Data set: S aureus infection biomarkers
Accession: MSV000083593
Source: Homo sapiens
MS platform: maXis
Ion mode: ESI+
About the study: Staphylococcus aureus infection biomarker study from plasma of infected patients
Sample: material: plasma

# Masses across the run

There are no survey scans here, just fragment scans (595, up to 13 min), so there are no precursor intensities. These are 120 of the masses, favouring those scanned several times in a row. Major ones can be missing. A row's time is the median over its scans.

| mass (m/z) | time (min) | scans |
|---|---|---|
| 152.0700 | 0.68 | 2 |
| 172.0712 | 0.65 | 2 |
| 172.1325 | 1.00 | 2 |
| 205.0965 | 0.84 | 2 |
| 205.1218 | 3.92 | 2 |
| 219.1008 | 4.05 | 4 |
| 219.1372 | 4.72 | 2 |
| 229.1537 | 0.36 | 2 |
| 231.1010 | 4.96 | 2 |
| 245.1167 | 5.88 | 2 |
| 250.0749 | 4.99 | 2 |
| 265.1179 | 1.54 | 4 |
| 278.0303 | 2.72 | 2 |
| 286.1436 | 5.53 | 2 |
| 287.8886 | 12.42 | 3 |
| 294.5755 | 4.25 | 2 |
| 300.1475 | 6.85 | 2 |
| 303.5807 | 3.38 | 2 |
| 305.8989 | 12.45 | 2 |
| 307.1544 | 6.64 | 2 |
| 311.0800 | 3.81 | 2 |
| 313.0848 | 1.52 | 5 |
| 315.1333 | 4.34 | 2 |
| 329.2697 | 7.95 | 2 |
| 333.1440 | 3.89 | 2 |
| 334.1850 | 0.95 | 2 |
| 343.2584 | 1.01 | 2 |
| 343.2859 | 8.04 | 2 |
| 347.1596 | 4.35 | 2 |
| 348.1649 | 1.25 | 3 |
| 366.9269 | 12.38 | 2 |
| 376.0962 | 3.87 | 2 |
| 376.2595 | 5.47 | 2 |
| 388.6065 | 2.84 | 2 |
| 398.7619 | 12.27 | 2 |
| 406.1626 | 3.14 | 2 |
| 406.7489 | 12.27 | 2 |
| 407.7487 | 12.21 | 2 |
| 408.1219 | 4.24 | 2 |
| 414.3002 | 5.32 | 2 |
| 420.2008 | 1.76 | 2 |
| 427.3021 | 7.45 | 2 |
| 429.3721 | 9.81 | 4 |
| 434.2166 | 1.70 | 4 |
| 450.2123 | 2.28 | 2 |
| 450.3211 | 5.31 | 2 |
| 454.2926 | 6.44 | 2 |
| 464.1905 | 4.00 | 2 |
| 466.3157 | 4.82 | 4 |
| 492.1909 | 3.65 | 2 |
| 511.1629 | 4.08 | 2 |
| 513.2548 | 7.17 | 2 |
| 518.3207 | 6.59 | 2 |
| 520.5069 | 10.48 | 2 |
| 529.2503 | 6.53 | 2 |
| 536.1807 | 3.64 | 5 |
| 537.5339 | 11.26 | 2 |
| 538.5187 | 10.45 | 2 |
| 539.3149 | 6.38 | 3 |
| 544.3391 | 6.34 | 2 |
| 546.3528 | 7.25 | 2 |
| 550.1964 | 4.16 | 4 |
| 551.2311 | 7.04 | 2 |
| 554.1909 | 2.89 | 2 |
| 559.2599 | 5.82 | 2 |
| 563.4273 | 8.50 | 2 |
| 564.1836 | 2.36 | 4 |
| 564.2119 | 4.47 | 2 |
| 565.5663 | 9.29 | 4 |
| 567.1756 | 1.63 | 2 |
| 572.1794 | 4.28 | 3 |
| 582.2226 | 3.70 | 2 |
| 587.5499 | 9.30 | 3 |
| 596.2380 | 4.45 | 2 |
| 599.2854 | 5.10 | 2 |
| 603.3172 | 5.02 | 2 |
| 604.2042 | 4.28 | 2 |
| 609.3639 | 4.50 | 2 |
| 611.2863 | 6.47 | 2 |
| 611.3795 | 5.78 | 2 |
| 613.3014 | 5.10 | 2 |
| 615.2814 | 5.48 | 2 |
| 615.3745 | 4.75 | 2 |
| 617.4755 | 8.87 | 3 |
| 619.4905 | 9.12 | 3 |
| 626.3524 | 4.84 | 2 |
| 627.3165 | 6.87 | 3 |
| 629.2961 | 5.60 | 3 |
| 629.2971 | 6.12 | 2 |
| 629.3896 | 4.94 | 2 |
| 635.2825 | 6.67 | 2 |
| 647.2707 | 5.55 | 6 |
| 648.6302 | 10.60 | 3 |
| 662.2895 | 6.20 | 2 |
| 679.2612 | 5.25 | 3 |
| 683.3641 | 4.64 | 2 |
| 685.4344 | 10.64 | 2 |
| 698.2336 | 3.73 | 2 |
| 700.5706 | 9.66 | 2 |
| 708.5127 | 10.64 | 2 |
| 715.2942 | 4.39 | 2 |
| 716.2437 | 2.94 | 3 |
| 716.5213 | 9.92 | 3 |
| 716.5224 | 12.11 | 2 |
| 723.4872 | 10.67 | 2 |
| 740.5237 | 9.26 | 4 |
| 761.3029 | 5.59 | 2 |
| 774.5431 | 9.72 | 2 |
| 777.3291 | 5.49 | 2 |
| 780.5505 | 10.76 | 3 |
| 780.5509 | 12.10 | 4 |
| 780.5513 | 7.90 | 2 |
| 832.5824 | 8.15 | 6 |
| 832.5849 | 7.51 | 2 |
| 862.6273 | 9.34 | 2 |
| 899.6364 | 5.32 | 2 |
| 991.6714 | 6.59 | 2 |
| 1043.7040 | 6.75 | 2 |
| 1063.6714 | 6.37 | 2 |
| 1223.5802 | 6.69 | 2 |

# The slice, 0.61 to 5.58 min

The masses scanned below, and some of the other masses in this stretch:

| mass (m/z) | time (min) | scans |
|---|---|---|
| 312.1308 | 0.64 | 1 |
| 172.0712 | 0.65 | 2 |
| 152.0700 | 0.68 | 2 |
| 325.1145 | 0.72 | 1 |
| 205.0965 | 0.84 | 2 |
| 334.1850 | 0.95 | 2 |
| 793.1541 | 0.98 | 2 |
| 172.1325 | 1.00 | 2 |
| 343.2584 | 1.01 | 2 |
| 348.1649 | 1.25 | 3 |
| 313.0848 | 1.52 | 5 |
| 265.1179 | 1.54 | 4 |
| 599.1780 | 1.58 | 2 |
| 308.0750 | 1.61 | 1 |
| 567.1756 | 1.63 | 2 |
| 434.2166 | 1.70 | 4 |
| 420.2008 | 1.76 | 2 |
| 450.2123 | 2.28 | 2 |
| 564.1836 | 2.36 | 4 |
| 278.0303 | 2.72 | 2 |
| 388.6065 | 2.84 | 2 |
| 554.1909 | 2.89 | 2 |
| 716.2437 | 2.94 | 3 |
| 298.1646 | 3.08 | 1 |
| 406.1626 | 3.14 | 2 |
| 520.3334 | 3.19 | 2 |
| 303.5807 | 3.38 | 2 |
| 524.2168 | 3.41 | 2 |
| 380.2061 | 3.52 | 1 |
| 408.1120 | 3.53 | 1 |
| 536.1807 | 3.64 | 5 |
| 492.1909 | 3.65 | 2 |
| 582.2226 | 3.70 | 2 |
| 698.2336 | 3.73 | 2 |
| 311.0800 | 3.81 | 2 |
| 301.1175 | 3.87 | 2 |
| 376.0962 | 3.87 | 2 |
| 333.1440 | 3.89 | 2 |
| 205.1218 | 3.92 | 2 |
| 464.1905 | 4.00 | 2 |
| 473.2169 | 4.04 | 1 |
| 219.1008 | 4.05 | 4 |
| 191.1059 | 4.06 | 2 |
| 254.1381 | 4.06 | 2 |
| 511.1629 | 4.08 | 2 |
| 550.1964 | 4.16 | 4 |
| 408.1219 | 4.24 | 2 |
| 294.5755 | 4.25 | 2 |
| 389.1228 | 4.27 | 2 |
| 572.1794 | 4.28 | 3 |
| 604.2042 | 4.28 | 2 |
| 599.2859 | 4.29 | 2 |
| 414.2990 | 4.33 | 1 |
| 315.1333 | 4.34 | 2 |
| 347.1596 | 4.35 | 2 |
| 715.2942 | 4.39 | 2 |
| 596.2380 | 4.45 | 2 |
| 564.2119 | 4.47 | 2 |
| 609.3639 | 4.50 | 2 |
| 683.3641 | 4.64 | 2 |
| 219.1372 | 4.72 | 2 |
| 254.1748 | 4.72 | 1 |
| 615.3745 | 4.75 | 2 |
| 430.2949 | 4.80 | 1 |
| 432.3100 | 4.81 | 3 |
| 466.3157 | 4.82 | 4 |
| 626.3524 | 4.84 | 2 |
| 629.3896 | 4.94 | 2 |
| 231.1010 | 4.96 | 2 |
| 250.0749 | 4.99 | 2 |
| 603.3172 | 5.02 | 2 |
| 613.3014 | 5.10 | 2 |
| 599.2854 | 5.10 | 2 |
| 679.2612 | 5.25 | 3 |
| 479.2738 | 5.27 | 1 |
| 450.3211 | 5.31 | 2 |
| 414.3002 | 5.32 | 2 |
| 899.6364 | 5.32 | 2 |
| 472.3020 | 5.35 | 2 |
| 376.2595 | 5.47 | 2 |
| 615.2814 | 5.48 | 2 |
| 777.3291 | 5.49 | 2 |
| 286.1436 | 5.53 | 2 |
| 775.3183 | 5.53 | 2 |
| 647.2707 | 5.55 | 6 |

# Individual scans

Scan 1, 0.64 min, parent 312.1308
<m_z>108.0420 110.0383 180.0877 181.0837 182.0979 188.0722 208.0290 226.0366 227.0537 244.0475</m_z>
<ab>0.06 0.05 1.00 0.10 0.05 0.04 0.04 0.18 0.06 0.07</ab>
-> Neutral losses: C5H8O4 to 180.0877. Ion C12H18N5O5+, likely [M+H]+ of C12H17N5O5; structure open. Confidence 0.86.
Chance of each structure for C12H17N5O5 [M+H]+: N2,N2-Dimethylguanosine, CN(C)c1nc2c(ncn2C2OC(CO)C(O)C2O)c(=O)[nH]1: 46%; not listed: 54%

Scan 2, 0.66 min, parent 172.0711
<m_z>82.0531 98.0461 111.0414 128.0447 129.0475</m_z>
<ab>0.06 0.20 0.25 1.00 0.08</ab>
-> Likely Metronidazole, Cc1ncc([N+](=O)[O-])n1CCO (C6H9N3O3, [M+H]+). This scan alone may not settle the call. Confidence 0.84.
Chance of each structure for C6H9N3O3 [M+H]+: Metronidazole, Cc1ncc([N+](=O)[O-])n1CCO: 84%; not listed: 16%

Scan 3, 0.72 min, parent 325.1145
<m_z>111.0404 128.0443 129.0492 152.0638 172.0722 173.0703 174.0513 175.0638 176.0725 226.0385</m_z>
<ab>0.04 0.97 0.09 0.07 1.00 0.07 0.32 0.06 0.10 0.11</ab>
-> Composition C16H18N2NaO4+; not identified further. This scan alone may not settle the call. Confidence 0.94.

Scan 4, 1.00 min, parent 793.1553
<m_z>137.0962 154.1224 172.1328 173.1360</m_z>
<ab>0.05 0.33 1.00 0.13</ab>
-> Low-mass fragments fit 172.1328 C9H18NO2+, 154.1224 C9H16NO+, 137.0962 C9H13O+.

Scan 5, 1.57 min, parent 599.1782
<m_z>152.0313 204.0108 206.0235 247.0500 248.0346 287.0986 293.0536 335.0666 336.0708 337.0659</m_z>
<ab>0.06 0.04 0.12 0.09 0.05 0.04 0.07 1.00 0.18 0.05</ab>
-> Formula candidates: C34H28N2NaO7+, score 0.10.

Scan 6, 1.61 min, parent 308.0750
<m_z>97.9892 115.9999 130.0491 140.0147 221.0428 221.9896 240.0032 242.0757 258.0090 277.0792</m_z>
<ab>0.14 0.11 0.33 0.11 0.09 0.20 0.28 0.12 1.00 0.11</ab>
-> Low-mass fragments fit 130.0491 C5H8NO3+.

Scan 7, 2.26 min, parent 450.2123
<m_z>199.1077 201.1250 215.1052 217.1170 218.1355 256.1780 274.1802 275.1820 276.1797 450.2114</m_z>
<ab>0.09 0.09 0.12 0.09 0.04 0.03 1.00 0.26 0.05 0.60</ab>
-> Neutral losses: C6H8O6 to 274.1802.

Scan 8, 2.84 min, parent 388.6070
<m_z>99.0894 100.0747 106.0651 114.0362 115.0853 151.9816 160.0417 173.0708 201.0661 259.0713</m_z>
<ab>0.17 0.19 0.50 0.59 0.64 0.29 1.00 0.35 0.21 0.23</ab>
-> Low-mass fragments fit 115.0853 C5H11N2O+, 106.0651 C7H8N+.

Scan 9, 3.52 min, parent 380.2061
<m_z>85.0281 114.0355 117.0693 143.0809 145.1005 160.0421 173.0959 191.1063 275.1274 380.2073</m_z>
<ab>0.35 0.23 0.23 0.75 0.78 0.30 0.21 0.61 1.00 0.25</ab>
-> Tentative composition C20H30NO6+. Confidence 0.56.
Chance of each structure for C20H26O6 [M+NH4]+: Eupatoriopicrine, C=C1C(=O)OC2C=C(C)CCC=C(C)CC(OC(=O)C(=CCO)CO)C12: 20%; not listed: 80%

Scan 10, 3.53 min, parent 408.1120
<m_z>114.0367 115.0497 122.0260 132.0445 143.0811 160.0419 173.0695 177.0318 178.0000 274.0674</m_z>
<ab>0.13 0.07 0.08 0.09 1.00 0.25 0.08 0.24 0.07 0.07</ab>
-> Low-mass fragments fit 143.0811 C6H11N2O2+, 115.0497 C4H7N2O2+. Formula candidates: C20H18N5O3S+, score 0.30.

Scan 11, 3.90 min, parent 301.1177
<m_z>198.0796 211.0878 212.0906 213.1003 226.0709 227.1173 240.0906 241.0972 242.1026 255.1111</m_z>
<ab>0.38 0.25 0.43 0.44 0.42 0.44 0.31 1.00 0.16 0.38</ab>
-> Ion C16H17N2O4+, likely [M+H]+ of C16H16N2O4; structure open. Confidence 0.95.

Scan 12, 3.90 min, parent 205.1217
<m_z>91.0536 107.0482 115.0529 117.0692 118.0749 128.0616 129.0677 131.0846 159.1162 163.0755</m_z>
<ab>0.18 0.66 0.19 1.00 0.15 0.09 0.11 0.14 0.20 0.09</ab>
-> C13H18O3, seen as [M+H-H2O]+; assigned to 2-Hydroxyibuprofen, CC(C(=O)O)c1ccc(CC(C)(C)O)cc1. Confidence 0.90.
Chance of each structure for C13H18O3 [M+H-H2O]+: 2-Hydroxyibuprofen, CC(C(=O)O)c1ccc(CC(C)(C)O)cc1: 90%; not listed: 10%

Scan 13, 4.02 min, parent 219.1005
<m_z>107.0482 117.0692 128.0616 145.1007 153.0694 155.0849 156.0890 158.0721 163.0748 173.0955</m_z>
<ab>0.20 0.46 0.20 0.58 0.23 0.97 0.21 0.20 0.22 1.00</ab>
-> Composition C13H15O3+; not identified further. Confidence 1.00.

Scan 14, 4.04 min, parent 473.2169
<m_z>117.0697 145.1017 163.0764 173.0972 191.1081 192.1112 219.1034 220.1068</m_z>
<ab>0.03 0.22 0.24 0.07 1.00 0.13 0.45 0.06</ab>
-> Tentative composition C26H33O8+. Another ion of the same compound would help confirm this.

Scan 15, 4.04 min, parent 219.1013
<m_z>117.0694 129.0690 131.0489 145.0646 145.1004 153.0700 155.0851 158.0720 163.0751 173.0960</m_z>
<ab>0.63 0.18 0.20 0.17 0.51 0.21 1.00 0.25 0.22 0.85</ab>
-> Composition C13H15O3+; not identified further. Confidence 1.00.

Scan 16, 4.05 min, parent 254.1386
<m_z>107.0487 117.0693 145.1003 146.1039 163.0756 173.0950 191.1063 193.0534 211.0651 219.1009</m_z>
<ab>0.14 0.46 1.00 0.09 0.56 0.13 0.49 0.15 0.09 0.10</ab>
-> Neutral losses: C3H9NO2 to 163.0756. Likely Ibuprofen carboxy acid, CC(Cc1ccc(C(C)C(=O)O)cc1)C(=O)O (C13H16O4, [M+NH4]+). Confidence 0.84. Class: Phenylpropanoic acids.
Chance of each structure for C13H16O4 [M+NH4]+: Ibuprofen carboxy acid, CC(Cc1ccc(C(C)C(=O)O)cc1)C(=O)O: 84%; 2-[3-(1-carboxyethyl)-5-methylphenyl]propanoic acid, Cc1cc(C(C)C(=O)O)cc(C(C)C(=O)O)c1: 4%; not listed: 12%

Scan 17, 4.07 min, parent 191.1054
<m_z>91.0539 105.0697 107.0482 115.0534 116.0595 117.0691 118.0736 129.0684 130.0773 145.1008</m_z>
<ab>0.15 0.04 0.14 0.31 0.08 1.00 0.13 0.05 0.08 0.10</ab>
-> Composition C12H15O2+; not identified further. Confidence 1.00.

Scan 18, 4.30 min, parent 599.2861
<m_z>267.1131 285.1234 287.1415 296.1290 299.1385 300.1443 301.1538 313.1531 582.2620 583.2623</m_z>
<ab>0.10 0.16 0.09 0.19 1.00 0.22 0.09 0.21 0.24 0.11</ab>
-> Ion C34H39N4O6+, likely [M+H]+ of C34H38N4O6; structure open. Confidence 0.98. Class: Tetrapyrroles and derivatives.

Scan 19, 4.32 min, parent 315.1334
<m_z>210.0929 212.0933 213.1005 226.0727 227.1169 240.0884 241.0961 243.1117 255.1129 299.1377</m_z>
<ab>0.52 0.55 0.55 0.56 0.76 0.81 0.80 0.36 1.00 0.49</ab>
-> Ion C17H19N2O4+, likely [M+H]+ of C17H18N2O4; structure open. Confidence 0.88.

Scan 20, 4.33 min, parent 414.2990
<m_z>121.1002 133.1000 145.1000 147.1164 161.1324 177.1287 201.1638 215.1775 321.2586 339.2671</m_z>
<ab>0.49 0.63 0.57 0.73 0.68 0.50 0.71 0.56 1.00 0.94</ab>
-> Neutral losses: C2H5NO2 to 339.2671. Composition C26H40NO3+; not identified further. Confidence 1.00.

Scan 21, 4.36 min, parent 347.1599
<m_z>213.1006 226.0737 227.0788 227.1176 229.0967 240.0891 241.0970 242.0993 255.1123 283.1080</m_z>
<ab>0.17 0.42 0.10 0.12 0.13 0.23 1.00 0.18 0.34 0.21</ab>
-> Ion C18H23N2O5+, likely [M+H]+ of C18H22N2O5; structure open. Confidence 0.94.

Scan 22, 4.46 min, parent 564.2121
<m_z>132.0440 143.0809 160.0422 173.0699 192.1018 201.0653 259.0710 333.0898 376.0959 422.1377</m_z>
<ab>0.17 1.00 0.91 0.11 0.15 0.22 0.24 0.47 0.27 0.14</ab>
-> Ion C25H34N5O8S+, likely [M+H]+ of C25H33N5O8S; structure open. Confidence 0.92.
Chance of each structure for C25H33N5O8S [M+H]+: CCOC(=O)C(NC(=O)C(NC(=O)N1CCN(CC)C(=O)C1=O)c1ccccc1)C1NC(C(=O)O)C(C)(C)S1 (in silico): 22%; not listed: 78%

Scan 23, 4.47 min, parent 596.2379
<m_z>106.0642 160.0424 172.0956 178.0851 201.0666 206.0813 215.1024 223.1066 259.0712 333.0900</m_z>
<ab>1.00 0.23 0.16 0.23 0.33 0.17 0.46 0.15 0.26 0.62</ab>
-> Low-mass fragments fit 106.0642 C7H8N+.

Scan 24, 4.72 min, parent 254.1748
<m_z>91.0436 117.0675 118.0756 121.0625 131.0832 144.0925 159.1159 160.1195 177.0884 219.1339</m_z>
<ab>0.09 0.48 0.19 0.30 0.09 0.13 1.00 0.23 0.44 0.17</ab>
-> Unknown.

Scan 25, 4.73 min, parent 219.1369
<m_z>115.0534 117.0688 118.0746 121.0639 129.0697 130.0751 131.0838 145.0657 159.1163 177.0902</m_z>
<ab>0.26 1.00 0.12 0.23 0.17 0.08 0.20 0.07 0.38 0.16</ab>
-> Composition C14H19O2+; not identified further. May be an in-source fragment. Confidence 1.00.

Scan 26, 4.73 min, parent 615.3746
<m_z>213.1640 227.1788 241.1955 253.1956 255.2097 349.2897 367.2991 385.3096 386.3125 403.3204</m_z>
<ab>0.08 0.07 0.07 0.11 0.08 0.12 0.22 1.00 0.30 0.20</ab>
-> Ion C32H55O11+, likely [M+H]+ of C32H54O11; structure open. Confidence 0.94. Class: Steroids and steroid derivatives.

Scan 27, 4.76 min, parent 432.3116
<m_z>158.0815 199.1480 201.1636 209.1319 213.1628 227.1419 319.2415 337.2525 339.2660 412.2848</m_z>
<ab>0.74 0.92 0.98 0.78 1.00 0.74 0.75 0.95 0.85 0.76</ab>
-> Composition C26H42NO4+; not identified further. Confidence 1.00.

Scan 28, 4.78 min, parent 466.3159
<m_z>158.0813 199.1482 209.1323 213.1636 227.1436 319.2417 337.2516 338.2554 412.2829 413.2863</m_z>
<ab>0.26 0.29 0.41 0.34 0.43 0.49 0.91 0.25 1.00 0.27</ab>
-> Putatively glycocholic acid (C26H43NO6, [M+H]+): CC(CCC(=O)NCC(=O)O)C1CCC2C3C(O)CC4CC(O)CCC4(C)C3CC(O)C12C

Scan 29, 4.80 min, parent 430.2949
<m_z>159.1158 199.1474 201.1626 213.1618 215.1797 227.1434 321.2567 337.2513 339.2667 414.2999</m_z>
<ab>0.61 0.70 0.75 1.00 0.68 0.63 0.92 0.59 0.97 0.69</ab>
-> Elutes with scan 28, and together they fit one molecule, C26H43NO6, as [M+H]+ there and [M+H-2H2O]+ here. So this ion is probably C26H40NO4+.

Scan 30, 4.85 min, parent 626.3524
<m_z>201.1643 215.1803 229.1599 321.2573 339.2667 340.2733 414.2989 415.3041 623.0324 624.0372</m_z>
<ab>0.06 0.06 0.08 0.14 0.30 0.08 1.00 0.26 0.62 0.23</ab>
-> Ion C32H52NO11+, likely [M+H]+ of C32H51NO11; structure open. Confidence 0.94.
Chance of each structure for C32H51NO11 [M+H]+: Glycochenodeoxycholic acid 3-glucuronide, CC(CCC(=O)NCC(=O)O)C1CCC2C3C(O)CC4CC(OC5OC(C(=O)O)C(O)C(O)C5O)CCC4(C)C3CCC12C: 23%; CC(CCC(=O)NCC(=O)O)C1CCC2C3CCC4CC(OC5OC(C(=O)O)C(O)C(O)C5O)CCC4(C)C3CC(O)C12C (in silico): 8%; not listed: 69%

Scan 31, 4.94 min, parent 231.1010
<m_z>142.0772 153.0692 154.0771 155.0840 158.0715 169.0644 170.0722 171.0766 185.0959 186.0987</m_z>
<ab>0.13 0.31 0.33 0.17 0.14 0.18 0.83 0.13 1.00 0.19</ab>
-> Ion C14H15O3+, likely [M+H]+ of C14H14O3; structure open. Confidence 0.97.

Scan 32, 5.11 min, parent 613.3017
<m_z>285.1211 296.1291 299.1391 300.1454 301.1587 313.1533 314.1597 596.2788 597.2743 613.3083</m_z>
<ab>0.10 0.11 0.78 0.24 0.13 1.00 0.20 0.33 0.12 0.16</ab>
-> Ion C35H41N4O6+, likely [M+H]+ of C35H40N4O6; structure open. Confidence 0.95.
Chance of each structure for C35H40N4O6 [M+H]+: C=CC1=C(C)C(=Cc2[nH]c(CC3N=C(C=C4NC(=O)C(C)=C4C=C)C(C)=C3CCC(=O)OC)c(CCC(=O)OC)c2C)NC1=O (in silico): 13%; not listed: 87%

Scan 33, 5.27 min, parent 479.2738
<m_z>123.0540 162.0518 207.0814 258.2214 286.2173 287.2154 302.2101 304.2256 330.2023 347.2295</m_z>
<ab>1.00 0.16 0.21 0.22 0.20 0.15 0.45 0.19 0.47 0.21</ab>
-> Neutral losses: C5H8O4 to 347.2295.

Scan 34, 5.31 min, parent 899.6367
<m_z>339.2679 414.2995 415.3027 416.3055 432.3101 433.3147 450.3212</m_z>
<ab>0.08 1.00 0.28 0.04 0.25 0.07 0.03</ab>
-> Composition C52H87N2O10+; not identified further. Confidence 1.00.

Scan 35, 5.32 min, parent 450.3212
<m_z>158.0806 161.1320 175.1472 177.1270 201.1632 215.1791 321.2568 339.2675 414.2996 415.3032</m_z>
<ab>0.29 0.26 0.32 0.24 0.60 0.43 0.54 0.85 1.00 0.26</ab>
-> [M+H]+ of Glycoursodeoxycholic acid (C26H43NO5); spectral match. CC(CCC(=O)NCC(=O)O)C1CCC2C3C(O)CC4CC(O)CCC4(C)C3CCC12C The isomer glycodeoxycholic acid (CC(CCC(=O)NCC(=O)O)C1CCC2C3CCC4CC(O)CCC4(C)C3CC(O)C12C) fits about as well.

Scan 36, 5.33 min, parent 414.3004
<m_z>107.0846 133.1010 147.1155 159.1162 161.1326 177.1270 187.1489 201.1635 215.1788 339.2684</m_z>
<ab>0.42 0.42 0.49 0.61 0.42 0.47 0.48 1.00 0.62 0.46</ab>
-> Elutes with scan 35, and the two masses fit one molecule, C26H43NO5, as [M+H]+ there and [M+H-2H2O]+ here. So this ion is probably C26H40NO3+.

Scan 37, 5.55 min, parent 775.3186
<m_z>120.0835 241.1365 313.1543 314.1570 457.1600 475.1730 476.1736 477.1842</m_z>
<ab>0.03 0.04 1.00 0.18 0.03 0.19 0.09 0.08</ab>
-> Ion C40H47N4O12+, likely [M+H]+ of C40H46N4O12; structure open. Confidence 0.94.

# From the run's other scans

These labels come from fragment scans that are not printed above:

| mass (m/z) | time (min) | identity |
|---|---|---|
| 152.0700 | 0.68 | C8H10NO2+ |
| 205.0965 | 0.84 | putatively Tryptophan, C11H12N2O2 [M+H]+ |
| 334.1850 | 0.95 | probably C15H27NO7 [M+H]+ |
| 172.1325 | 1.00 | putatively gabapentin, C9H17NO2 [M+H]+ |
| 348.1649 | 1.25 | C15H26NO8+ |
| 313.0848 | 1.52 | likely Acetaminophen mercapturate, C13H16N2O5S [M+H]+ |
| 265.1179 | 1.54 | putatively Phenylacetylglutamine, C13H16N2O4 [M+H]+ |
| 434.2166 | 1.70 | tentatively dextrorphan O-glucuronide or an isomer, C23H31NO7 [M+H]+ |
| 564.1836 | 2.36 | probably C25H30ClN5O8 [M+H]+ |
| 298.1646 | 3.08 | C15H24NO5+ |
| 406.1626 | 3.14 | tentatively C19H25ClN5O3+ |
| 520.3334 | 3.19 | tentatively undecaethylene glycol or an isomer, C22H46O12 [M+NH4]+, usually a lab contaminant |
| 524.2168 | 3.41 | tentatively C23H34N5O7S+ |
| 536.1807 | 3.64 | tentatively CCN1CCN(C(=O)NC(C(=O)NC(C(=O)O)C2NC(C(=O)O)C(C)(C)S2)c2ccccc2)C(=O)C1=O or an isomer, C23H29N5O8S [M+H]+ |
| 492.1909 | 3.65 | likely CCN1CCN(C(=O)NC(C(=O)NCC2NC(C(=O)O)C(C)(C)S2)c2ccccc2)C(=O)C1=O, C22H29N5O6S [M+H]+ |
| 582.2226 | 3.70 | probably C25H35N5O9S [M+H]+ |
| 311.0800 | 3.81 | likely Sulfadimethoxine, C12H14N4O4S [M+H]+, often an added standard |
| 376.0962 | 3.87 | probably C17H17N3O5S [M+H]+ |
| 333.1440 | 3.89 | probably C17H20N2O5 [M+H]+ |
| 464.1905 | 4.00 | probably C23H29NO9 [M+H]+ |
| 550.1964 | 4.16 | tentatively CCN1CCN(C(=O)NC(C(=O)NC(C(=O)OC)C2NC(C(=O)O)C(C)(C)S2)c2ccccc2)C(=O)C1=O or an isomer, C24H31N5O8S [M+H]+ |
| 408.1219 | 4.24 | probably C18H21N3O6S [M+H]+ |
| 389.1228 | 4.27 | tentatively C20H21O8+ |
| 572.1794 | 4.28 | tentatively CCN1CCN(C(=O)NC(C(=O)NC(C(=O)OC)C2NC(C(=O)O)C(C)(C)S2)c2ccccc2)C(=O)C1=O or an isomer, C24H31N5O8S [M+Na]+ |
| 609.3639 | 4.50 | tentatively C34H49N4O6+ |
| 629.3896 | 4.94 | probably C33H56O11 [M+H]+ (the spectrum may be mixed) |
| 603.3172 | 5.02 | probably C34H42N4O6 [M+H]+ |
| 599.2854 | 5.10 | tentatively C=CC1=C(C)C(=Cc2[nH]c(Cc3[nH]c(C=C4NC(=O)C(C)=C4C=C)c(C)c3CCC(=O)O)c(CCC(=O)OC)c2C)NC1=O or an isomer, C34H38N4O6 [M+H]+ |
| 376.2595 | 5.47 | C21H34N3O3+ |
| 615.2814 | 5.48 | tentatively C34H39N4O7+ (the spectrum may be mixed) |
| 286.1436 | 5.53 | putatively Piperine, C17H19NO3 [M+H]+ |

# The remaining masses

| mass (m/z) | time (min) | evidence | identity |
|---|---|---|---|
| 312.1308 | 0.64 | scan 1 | probably C12H17N5O5 [M+H]+ |
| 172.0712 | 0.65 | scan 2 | likely Metronidazole, C6H9N3O3 [M+H]+ |
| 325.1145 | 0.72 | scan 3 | probably C16H18N2NaO4+ |
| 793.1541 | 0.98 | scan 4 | unlabelled |
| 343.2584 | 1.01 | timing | probably [2M+H]+ of the molecule that gives 172.1325 (putatively gabapentin) |
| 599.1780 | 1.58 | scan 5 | unlabelled |
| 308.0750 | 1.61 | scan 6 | unlabelled |
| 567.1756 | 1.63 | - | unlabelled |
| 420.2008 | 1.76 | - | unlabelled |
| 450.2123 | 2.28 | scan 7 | unlabelled |
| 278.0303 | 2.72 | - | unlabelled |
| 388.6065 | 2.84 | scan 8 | unlabelled |
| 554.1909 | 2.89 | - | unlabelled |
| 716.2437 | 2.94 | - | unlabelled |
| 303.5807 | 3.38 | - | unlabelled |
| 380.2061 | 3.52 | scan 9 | tentatively C20H30NO6+ |
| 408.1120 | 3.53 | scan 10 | unlabelled |
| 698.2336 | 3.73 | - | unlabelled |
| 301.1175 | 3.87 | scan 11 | probably C16H16N2O4 [M+H]+ |
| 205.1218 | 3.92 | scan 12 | 2-Hydroxyibuprofen, C13H18O3 [M+H-H2O]+ |
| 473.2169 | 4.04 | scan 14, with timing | probably [2M+H]+ of the molecule that gives 254.1381 (likely Ibuprofen carboxy acid) |
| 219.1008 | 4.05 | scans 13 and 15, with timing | probably [M+H-H2O]+ of the molecule that gives 254.1381 (likely Ibuprofen carboxy acid) |
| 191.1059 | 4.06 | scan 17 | C12H15O2+ |
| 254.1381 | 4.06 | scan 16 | likely Ibuprofen carboxy acid, C13H16O4 [M+NH4]+ |
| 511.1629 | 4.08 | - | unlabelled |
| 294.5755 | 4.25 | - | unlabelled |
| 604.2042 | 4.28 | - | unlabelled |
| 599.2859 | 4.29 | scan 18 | probably C34H38N4O6 [M+H]+ |
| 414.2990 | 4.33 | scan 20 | C26H40NO3+ |
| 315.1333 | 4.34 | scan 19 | probably C17H18N2O4 [M+H]+ |
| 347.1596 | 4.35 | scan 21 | probably C18H22N2O5 [M+H]+ |
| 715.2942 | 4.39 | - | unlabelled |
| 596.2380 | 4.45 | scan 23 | unlabelled |
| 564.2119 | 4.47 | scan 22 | probably C25H33N5O8S [M+H]+ |
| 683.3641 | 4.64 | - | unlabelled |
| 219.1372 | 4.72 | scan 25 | C14H19O2+ |
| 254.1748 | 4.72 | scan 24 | unlabelled |
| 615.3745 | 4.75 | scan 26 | probably C32H54O11 [M+H]+ |
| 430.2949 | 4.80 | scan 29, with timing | probably [M+H-2H2O]+ of the molecule that gives 466.3157 (putatively glycocholic acid) |
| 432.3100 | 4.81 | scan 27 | C26H42NO4+ |
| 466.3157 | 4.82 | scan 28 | putatively glycocholic acid, C26H43NO6 [M+H]+ |
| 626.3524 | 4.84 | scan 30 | probably C32H51NO11 [M+H]+ |
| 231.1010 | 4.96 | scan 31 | probably C14H14O3 [M+H]+ |
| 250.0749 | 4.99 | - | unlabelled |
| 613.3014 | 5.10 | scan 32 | probably C35H40N4O6 [M+H]+ |
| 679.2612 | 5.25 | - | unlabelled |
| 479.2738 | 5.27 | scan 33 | unlabelled |
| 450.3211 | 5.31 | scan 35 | putatively Glycoursodeoxycholic acid or an isomer, C26H43NO5 [M+H]+ |
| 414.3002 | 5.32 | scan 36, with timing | probably [M+H-2H2O]+ of the molecule that gives 450.3211 (putatively Glycoursodeoxycholic acid or an isomer) |
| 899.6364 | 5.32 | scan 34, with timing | probably [2M+H]+ of the molecule that gives 450.3211 (putatively Glycoursodeoxycholic acid or an isomer) |
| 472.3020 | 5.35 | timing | probably [M+Na]+ of the molecule that gives 450.3211 (putatively Glycoursodeoxycholic acid or an isomer) |
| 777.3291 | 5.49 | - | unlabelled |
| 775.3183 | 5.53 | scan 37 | probably C40H46N4O12 [M+H]+ |
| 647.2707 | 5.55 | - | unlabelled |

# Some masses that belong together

- At 1.00 min, 2 masses probably come from one molecule, putatively gabapentin (C9H17NO2): 172.1325 [M+H]+ and 343.2584 [2M+H]+.
- At 4.06 min, 3 masses probably come from one molecule, likely Ibuprofen carboxy acid (C13H16O4): 254.1381 [M+NH4]+, 219.1008 [M+H-H2O]+ and 473.2169 [2M+H]+.
- At 4.82 min, 2 masses probably come from one molecule, putatively glycocholic acid (C26H43NO6): 466.3157 [M+H]+ and 430.2949 [M+H-2H2O]+.
- At 5.31 min, 4 masses probably come from one molecule, putatively Glycoursodeoxycholic acid or an isomer (C26H43NO5): 450.3211 [M+H]+, 472.3020 [M+Na]+, 414.3002 [M+H-2H2O]+ and 899.6364 [2M+H]+.